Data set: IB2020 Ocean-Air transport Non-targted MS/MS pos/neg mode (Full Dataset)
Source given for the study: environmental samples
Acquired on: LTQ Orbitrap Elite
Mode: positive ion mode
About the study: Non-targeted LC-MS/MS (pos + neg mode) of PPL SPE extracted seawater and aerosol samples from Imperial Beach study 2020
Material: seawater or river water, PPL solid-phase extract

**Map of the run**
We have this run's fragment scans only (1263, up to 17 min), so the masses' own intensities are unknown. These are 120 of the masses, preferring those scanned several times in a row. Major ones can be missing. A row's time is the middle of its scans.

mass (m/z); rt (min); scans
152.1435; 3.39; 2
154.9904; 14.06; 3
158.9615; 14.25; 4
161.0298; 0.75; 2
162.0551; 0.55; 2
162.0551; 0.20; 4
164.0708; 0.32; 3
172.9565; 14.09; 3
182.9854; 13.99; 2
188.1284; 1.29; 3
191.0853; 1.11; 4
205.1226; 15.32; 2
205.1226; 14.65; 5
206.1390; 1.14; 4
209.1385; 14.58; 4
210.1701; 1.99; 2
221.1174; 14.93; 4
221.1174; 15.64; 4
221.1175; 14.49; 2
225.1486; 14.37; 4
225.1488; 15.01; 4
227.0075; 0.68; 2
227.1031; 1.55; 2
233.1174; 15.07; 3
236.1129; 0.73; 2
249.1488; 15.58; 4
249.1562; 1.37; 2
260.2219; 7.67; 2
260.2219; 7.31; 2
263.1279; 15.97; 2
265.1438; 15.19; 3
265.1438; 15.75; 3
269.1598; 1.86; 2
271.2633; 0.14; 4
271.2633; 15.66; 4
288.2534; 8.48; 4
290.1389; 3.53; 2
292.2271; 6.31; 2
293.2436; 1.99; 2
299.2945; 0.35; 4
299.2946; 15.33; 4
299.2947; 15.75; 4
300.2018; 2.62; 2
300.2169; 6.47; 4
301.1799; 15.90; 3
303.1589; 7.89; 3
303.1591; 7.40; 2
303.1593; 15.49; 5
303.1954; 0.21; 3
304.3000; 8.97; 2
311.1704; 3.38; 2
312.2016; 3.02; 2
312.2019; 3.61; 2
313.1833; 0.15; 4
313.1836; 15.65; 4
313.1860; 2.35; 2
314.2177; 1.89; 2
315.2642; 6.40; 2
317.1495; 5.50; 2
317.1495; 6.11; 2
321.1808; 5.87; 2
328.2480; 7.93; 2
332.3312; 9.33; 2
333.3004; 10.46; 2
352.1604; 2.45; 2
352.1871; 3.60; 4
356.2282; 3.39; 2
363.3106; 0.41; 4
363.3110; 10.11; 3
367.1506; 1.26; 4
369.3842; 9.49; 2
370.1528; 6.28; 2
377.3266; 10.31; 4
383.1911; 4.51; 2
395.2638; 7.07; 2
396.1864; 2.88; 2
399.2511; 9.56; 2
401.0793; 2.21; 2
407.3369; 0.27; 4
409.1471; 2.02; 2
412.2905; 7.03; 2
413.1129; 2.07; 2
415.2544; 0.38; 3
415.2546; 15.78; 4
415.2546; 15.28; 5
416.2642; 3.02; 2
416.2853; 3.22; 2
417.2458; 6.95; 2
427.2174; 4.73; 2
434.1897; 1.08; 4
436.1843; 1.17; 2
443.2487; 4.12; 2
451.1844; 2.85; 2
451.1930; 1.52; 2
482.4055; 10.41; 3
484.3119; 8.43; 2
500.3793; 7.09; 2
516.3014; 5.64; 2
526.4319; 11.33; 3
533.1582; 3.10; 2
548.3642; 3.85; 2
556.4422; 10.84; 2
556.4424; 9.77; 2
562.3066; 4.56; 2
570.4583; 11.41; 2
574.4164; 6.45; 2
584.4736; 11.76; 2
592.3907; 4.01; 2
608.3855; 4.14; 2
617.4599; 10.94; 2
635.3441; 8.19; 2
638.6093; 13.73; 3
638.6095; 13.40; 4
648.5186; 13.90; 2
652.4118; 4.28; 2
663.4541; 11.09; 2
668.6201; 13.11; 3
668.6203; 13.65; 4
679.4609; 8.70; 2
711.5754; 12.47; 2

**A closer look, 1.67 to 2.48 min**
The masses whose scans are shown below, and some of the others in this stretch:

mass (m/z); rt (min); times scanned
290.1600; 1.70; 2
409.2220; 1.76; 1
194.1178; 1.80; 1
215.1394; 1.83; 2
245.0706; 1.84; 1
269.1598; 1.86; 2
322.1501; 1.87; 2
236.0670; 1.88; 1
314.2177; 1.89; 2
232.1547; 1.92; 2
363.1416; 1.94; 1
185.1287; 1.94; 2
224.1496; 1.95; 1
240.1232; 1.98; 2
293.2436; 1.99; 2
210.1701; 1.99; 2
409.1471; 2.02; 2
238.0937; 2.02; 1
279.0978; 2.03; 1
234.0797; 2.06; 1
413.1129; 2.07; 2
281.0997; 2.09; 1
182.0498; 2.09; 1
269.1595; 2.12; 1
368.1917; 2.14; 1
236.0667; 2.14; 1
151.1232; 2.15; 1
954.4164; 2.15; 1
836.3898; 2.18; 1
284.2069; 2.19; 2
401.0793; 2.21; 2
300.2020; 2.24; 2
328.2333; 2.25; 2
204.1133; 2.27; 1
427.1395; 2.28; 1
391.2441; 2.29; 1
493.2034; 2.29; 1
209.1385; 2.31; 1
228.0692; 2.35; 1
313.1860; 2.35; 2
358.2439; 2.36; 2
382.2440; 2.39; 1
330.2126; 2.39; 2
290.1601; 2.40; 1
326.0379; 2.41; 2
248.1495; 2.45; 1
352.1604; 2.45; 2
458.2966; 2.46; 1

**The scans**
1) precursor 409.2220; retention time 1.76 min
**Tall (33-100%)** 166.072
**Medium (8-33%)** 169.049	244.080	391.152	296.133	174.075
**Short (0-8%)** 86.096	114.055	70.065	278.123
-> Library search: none. No confident formula. By mass alone: 166.072 C6H8N5O+, 114.055 C5H8NO2+, 86.096 C5H12N+, 70.065 C4H8N+.

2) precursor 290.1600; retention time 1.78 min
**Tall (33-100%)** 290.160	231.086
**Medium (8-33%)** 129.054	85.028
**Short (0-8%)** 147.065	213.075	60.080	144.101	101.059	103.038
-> Ion formula C13H24NO6+; adduct and structure open.
Fragment ions:
290.160 C13H24NO6+ (precursor)
231.086 C10H15O6+ (loss of C3H9N)
213.075 C10H13O5+
147.065 C6H11O4+
144.101 C7H14NO2+
129.054 C6H9O3+
103.038 C4H7O3+
101.059 C5H9O2+
85.028 C4H5O2+
60.080 C3H10N+

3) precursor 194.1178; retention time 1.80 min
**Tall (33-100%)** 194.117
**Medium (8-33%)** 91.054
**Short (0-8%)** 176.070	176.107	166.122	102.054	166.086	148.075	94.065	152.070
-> Likely formula C11H15NO2 ([M+H]+, ion C11H16NO2+).
Fragment ions:
194.117 C11H16NO2+ (precursor)
176.107 C11H14NO+ (loss of H2O)
166.122 C10H16NO+ (loss of CO)
166.086 C9H12NO2+ (loss of C2H4)
152.070 C8H10NO2+ (loss of C3H6)
148.075 C9H10NO+ (loss of C2H6O)
102.054 C4H8NO2+ (loss of C7H8)
94.065 C6H8N+
91.054 C7H7+

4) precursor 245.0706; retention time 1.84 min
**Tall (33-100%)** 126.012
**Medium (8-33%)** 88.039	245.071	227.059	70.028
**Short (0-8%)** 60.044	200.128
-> Tentatively CON=C(C(=O)NCCO)c1csc(N)n1 (C8H12N4O3S, [M+H]+).
Chance of each structure for C8H12N4O3S [M+H]+:
CON=C(C(=O)NCCO)c1csc(N)n1: 0.53
other: 0.47
Fragment ions:
245.071 C8H13N4O3S+ (precursor)
227.059 C8H11N4O2S+ (loss of H2O)
126.012 C4H4N3S+
88.039 C3H6NO2+
70.028 C3H4NO+
60.044 C2H6NO+

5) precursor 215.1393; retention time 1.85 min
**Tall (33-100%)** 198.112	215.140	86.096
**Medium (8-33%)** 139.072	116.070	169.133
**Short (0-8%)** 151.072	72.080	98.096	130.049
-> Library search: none. No confident formula. Neutral losses: NH3 to 198.112, CH2O2 to 169.133, C5H7NO3 to 86.096. By mass alone: 169.133 C9H17N2O+, 130.049 C5H8NO3+, 116.070 C5H10NO2+, 98.096 C6H12N+, 86.096 C5H12N+, 72.080 C4H10N+. Possible markers: 86.096 (leucine or isoleucine immonium).

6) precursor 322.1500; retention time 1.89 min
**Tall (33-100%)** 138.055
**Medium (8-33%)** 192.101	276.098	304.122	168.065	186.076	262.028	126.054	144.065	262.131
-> Likely formula C13H23NO8 ([M+H]+, ion C13H24NO8+). This scan alone may not settle the call.
Fragment ions:
192.101 C11H14NO2+
186.076 C8H12NO4+
168.065 C8H10NO3+
144.065 C6H10NO3+
138.055 C7H8NO2+
126.054 C6H8NO2+

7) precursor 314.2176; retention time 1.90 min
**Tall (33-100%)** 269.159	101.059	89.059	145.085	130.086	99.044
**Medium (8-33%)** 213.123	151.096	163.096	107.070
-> Tentative composition C13H32NO7+.
Fragment ions:
269.159 C11H25O7+ (loss of C2H7N)
163.096 C7H15O4+
151.096 C6H15O4+
145.085 C7H13O3+
107.070 C4H11O3+
101.059 C5H9O2+
99.044 C5H7O2+
89.059 C4H9O2+

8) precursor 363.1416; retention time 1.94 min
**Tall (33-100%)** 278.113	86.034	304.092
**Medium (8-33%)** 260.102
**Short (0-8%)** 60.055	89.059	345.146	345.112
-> Tentative composition C12H28O10P+. This scan alone may not settle the call.

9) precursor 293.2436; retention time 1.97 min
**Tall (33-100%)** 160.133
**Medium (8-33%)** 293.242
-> [M+H]+ of C14H32N2O4: Edetol, CC(O)CN(CCN(CC(C)O)CC(C)O)CC(C)O, or an isomer much like it.
Chance of each structure for C14H32N2O4 [M+H]+:
Edetol, CC(O)CN(CCN(CC(C)O)CC(C)O)CC(C)O: 0.47
other: 0.53
Fragment ions:
293.242 C14H33N2O4+ (precursor)
160.133 C8H18NO2+

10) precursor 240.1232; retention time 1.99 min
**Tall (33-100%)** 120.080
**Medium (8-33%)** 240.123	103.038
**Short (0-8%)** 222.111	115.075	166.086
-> Likely formula C12H17NO4 ([M+H]+, ion C12H18NO4+).
Chance of each structure for C12H17NO4 [M+H]+:
2,3-dihydroxypropyl (2S)-2-amino-3-phenylpropanoate, NC(Cc1ccccc1)C(=O)OCC(O)CO: 0.42
NC(Cc1ccccc1)C(=O)OC(CO)CO (in silico): 0.04
other: 0.54
Fragment ions:
240.123 C12H18NO4+ (precursor)
222.111 C12H16NO3+ (loss of H2O)
120.080 C8H10N+
103.038 C4H7O3+

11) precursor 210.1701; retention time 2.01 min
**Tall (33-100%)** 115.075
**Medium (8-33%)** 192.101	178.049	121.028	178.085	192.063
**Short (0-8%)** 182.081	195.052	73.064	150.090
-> Tentative composition C9H24NO4+. Another ion of the same compound would help confirm this.
Fragment ions:
115.075 C6H11O2+
73.064 C4H9O+

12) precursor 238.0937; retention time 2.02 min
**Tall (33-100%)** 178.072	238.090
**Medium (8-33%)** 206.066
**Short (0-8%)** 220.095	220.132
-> Tentative composition C9H12N5O3+.
Chance of each structure for C9H11N5O3 [M+H]+:
COC(=O)C(C)Nc1nc2nc[nH]c2c(=O)[nH]1 (in silico): 0.14
other: 0.86
Fragment ions:
238.090 C9H12N5O3+ (precursor)
206.066 C8H8N5O2+ (loss of CH4O)
178.072 C7H8N5O+ (loss of C2H4O2)

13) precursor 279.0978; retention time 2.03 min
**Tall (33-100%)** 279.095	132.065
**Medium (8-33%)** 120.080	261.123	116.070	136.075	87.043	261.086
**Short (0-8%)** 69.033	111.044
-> Likely formula C13H14N2O5 ([M+H]+, ion C13H15N2O5+). Class: Carboxylic acids and derivatives.
Fragment ions:
279.095 C13H15N2O5+ (precursor)
261.086 C13H13N2O4+ (loss of H2O)
136.075 C8H10NO+
132.065 C5H10NO3+
120.080 C8H10N+
116.070 C5H10NO2+
111.044 C6H7O2+
87.043 C4H7O2+
69.033 C4H5O+

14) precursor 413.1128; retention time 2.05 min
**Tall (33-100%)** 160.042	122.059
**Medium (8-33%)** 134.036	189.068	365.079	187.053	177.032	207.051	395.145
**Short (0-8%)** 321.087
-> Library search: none. No confident formula. By mass alone: 122.059 C7H8NO+.

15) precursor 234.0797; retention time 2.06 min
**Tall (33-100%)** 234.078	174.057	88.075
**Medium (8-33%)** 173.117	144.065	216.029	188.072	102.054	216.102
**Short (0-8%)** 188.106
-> Tentative composition C9H16NO4S+.
Fragment ions:
234.078 C9H16NO4S+ (precursor)
174.057 C7H12NO2S+ (loss of C2H4O2)
144.065 C6H10NO3+ (loss of C3H6OS)
102.054 C4H8NO2+
88.075 C4H10NO+

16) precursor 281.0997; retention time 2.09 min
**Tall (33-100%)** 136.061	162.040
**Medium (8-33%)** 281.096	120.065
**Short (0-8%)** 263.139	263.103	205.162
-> Tentatively 3-hydroxy-2-(7H-purin-6-ylcarbamoylamino)butanoic acid, CC(O)C(NC(=O)Nc1ncnc2nc[nH]c12)C(=O)O (C10H12N6O4, [M+H]+).
Chance of each structure for C10H12N6O4 [M+H]+:
3-hydroxy-2-(7H-purin-6-ylcarbamoylamino)butanoic acid, CC(O)C(NC(=O)Nc1ncnc2nc[nH]c12)C(=O)O: 0.66
other: 0.34
Fragment ions:
281.096 C10H13N6O4+ (precursor)
162.040 C6H4N5O+
136.061 C5H6N5+
120.065 C4H10NO3+

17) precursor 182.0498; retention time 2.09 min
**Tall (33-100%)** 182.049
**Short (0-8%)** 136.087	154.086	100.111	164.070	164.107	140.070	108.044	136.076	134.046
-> Tentative composition C6H8N5S+. The call may need more than this one scan.

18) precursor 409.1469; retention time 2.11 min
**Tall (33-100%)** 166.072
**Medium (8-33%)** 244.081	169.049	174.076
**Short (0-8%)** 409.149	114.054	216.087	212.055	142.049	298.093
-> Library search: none. No confident formula. By mass alone: 114.054 C5H8NO2+.

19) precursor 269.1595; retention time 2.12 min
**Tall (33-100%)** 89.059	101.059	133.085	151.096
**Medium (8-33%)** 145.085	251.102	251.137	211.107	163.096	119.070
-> Likely formula C11H24O7 ([M+H]+, ion C11H25O7+).
Chance of each structure for C11H24O7 [M+H]+:
1,3-bis[2-(2-hydroxyethoxy)ethoxy]propan-2-ol, OCCOCCOCC(O)COCCOCCO: 0.15
OCCOCCOCCOCC(O)COCCO (in silico): 0.08
OCCOCCOCCOCCOCC(O)CO: 0.08
2-[2-[1,3-bis(2-hydroxyethoxy)propan-2-yloxy]ethoxy]ethanol, OCCOCCOC(COCCO)COCCO: 0.04
other: 0.65
Fragment ions:
163.096 C7H15O4+
151.096 C6H15O4+
145.085 C7H13O3+
133.085 C6H13O3+
119.070 C5H11O3+
101.059 C5H9O2+
89.059 C4H9O2+

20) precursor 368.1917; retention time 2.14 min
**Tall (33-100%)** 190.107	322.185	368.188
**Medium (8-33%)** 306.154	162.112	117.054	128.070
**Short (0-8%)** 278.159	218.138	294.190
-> Ion formula C15H30NO9+; adduct and structure open.
Fragment ions:
368.188 C15H30NO9+ (precursor)
322.185 C14H28NO7+ (loss of CH2O2)
306.154 C13H24NO7+ (loss of C2H6O2)
278.159 C12H24NO6+ (loss of C3H6O3)
190.107 C8H16NO4+
162.112 C7H16NO3+
128.070 C6H10NO2+
117.054 C5H9O3+

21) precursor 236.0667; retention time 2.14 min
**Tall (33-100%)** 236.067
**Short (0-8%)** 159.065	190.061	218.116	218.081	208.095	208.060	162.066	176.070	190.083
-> Tentative composition C10H10N3O4+. The call may need more than this one scan.

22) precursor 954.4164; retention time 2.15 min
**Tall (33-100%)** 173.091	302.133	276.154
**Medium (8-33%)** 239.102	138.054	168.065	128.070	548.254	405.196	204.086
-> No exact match. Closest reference: (NAG)(NAM)-AemA, CC(=O)NC1C(OC2C(CO)OC(O)C(NC(C)=O)C2OC(C)C(=O)NC(C)C(=O)NC(CCC(=O)NC(CCCC(N)C(=O)O)C(=O)NC(C)C(=O)O)C(=O)O)OC(CO)C(O)C1O ([M+H]+ 940.3993), shifted by +14.0157 (+CH2). 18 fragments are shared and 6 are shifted. Formula C38H63N7O21, [M+H]+. Suggests one more CH2 (methylated form or homolog). The formula is firmer than the structure.
Fragment ions:
276.154 C11H22N3O5+
239.102 C11H15N2O4+
204.086 C8H14NO5+
173.091 C7H13N2O3+
168.065 C8H10NO3+
138.054 C7H8NO2+
128.070 C6H10NO2+

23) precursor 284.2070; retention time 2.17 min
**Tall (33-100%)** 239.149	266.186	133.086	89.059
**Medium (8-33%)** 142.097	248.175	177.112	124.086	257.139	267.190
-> Tentative composition C12H30NO6+.
Fragment ions:
239.149 C10H23O6+ (loss of C2H7N)
133.086 C6H13O3+
89.059 C4H9O2+

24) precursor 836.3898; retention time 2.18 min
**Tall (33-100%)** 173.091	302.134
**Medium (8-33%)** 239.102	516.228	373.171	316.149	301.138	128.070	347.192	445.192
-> Likely formula C34H57N7O17 ([M+H]+, ion C34H58N7O17+). Class: Carboxylic acids and derivatives.
Fragment ions:
347.192 C14H27N4O6+
239.102 C11H15N2O4+
173.091 C7H13N2O3+
128.070 C6H10NO2+

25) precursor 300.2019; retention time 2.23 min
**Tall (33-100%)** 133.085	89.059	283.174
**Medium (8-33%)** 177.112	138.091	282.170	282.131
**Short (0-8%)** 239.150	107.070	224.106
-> Ion formula C12H30NO7+; adduct and structure open.
Fragment ions:
283.174 C12H27O7+ (loss of NH3)
133.085 C6H13O3+
107.070 C4H11O3+
89.059 C4H9O2+

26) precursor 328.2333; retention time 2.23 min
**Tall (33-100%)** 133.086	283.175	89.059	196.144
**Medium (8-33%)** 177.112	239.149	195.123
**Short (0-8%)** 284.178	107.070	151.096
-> Tentatively CCOCCOCCOCCOCCOCCOCCO (C14H30O7, [M+NH4]+).
Chance of each structure for C14H30O7 [M+NH4]+:
CCOCCOCCOCCOCCOCCOCCO: 0.60
other: 0.40
Fragment ions:
283.175 C12H27O7+ (loss of C2H7N)
239.149 C10H23O6+ (loss of C4H11NO)
195.123 C8H19O5+
177.112 C8H17O4+
151.096 C6H15O4+
133.086 C6H13O3+
107.070 C4H11O3+
89.059 C4H9O2+

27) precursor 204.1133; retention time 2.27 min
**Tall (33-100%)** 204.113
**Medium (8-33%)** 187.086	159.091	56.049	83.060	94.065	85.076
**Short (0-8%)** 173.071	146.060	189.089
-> Putatively 4-Aminoantipyrine (C11H13N3O, [M+H]+): Cc1c(N)c(=O)n(-c2ccccc2)n1C.
Fragment ions:
204.113 C11H14N3O+ (precursor)
187.086 C11H11N2O+ (loss of NH3)
173.071 C10H9N2O+ (loss of CH5N)
159.091 C10H11N2+ (loss of CH3NO)
146.060 C9H8NO+ (loss of C2H6N2)
94.065 C6H8N+
85.076 C4H9N2+
83.060 C4H7N2+
56.049 C3H6N+

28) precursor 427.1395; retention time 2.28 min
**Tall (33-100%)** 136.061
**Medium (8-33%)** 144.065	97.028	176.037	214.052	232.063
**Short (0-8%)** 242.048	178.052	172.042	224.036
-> Likely formula C16H22N6O6S ([M+H]+, ion C16H23N6O6S+). Class: 5'-deoxyribonucleosides.
Chance of each structure for C16H22N6O6S [M+H]+:
COC(=O)C(CSCC1OC(n2cnc3c(N)ncnc32)C(O)C1O)NC(C)=O (in silico): 0.09
CC(=O)NC(CCSCC1OC(n2cnc3c(N)ncnc32)C(O)C1O)C(=O)O (in silico): 0.04
other: 0.87
Fragment ions:
214.052 C9H12NO3S+
176.037 C6H10NO3S+
144.065 C6H10NO3+
136.061 C5H6N5+
97.028 C5H5O2+

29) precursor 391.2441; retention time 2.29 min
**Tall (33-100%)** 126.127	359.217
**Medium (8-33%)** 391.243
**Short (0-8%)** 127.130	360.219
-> Likely formula C18H34N2O7 ([M+H]+, ion C18H35N2O7+). Class: Carboxylic acids and derivatives.
Chance of each structure for C18H34N2O7 [M+H]+:
CCCC1CC(C(=O)NC(C(C)O)C2OC(OC)C(O)C(O)C2O)N(C)C1 (in silico): 0.20
other: 0.80
Fragment ions:
391.243 C18H35N2O7+ (precursor)
359.217 C17H31N2O6+ (loss of CH4O)
126.127 C8H16N+

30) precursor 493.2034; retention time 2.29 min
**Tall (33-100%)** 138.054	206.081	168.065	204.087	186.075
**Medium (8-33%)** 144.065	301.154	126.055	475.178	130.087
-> Likely formula C20H32N2O12 ([M+H]+, ion C20H33N2O12+).
Fragment ions:
301.154 C17H21N2O3+
206.081 C11H12NO3+
204.087 C8H14NO5+
186.075 C8H12NO4+
168.065 C8H10NO3+
144.065 C6H10NO3+
138.054 C7H8NO2+
130.087 C6H12NO2+
126.055 C6H8NO2+

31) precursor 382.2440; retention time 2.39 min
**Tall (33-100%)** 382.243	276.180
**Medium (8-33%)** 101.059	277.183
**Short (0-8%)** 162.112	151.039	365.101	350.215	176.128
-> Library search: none. Ranked ion formulas (unconfirmed): C17H36NO8+ 0.83. Assuming C17H36NO8+: assigned ions: 276.180 C13H26NO5+, 162.112 C7H16NO3+, 101.059 C5H9O2+.

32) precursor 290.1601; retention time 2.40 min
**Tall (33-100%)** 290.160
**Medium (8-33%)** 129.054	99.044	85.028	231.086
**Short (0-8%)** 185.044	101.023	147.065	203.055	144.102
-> Lipid: CAR 6:1;O2 (C13H23NO6, [M+H]+).
Fragment ions:
290.160 C13H24NO6+ (precursor)
231.086 C10H15O6+ (loss of C3H9N)
203.055 C8H11O6+ (loss of C5H13N)
147.065 C6H11O4+
144.102 C7H14NO2+
129.054 C6H9O3+
101.023 C4H5O3+
99.044 C5H7O2+
85.028 C4H5O2+

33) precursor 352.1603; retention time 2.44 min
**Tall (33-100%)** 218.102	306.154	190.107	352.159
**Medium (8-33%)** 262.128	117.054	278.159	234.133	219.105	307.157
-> Likely formula C14H25NO9 ([M+H]+, ion C14H26NO9+).
Fragment ions:
352.159 C14H26NO9+ (precursor)
306.154 C13H24NO7+ (loss of CH2O2)
278.159 C12H24NO6+ (loss of C2H2O3)
262.128 C11H20NO6+ (loss of C3H6O3)
234.133 C10H20NO5+
218.102 C9H16NO5+
190.107 C8H16NO4+
117.054 C5H9O3+

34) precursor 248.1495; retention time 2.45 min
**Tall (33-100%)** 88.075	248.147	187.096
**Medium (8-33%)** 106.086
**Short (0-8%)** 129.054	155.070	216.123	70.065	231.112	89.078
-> Likely formula C11H21NO5 ([M+H]+, ion C11H22NO5+).
Chance of each structure for C11H21NO5 [M+H]+:
7-[bis(2-hydroxyethyl)amino]-7-oxoheptanoic acid, O=C(O)CCCCCC(=O)N(CCO)CCO: 0.08
O=C(O)CCCCCC(=O)OCCNCCO (in silico): 0.06
other: 0.86
Fragment ions:
248.147 C11H22NO5+ (precursor)
187.096 C9H15O4+ (loss of C2H7NO)
129.054 C6H9O3+
106.086 C4H12NO2+
88.075 C4H10NO+

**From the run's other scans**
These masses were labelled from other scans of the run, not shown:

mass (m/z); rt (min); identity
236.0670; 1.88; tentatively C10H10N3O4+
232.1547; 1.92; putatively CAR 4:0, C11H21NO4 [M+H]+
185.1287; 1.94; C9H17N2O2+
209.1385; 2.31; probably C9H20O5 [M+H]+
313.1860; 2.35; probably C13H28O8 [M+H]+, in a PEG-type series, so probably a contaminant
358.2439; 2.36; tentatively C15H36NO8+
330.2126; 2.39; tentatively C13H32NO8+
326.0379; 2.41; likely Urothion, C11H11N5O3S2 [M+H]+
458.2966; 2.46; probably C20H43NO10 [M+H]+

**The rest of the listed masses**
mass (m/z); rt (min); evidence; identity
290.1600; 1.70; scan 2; C13H24NO6+
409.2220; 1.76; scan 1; no label
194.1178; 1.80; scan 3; probably C11H15NO2 [M+H]+
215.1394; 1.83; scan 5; no label
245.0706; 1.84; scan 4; tentatively CON=C(C(=O)NCCO)c1csc(N)n1, C8H12N4O3S [M+H]+
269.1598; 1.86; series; probably an ethoxylated polymer, in a series with steps of C2H4O
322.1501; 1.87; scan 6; probably C13H23NO8 [M+H]+
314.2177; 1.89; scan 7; tentatively C13H32NO7+
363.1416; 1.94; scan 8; tentatively C12H28O10P+
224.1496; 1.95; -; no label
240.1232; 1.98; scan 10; probably C12H17NO4 [M+H]+
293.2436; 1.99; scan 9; Edetol or an isomer, C14H32N2O4 [M+H]+, usually a lab contaminant
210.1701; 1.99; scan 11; tentatively C9H24NO4+
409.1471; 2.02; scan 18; no label
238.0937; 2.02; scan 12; tentatively C9H12N5O3+
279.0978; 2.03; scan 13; probably C13H14N2O5 [M+H]+
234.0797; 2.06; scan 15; tentatively C9H16NO4S+
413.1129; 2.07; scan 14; no label
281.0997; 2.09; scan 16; tentatively 3-hydroxy-2-(7H-purin-6-ylcarbamoylamino)butanoic acid, C10H12N6O4 [M+H]+
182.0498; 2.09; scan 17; tentatively C6H8N5S+
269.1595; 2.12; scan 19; probably C11H24O7 [M+H]+, in a PEG-type series, so probably a contaminant
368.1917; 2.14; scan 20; C15H30NO9+
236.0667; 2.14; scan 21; tentatively C10H10N3O4+
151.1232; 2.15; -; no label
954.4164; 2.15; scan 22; probably C38H63N7O21 [M+H]+
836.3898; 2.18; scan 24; probably C34H57N7O17 [M+H]+
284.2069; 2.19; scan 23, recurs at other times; tentatively C12H30NO6+ (perhaps background, or a peak's tail)
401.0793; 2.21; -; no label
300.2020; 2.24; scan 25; C12H30NO7+
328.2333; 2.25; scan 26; tentatively CCOCCOCCOCCOCCOCCOCCO, C14H30O7 [M+NH4]+, usually a lab contaminant
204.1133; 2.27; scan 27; putatively 4-Aminoantipyrine, C11H13N3O [M+H]+
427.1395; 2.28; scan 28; probably C16H22N6O6S [M+H]+
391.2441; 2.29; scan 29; probably C18H34N2O7 [M+H]+
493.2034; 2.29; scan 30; probably C20H32N2O12 [M+H]+
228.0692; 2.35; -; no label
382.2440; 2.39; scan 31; no label
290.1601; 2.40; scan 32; CAR 6:1;O2, C13H23NO6 [M+H]+
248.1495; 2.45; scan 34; probably C11H21NO5 [M+H]+
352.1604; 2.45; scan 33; probably C14H25NO9 [M+H]+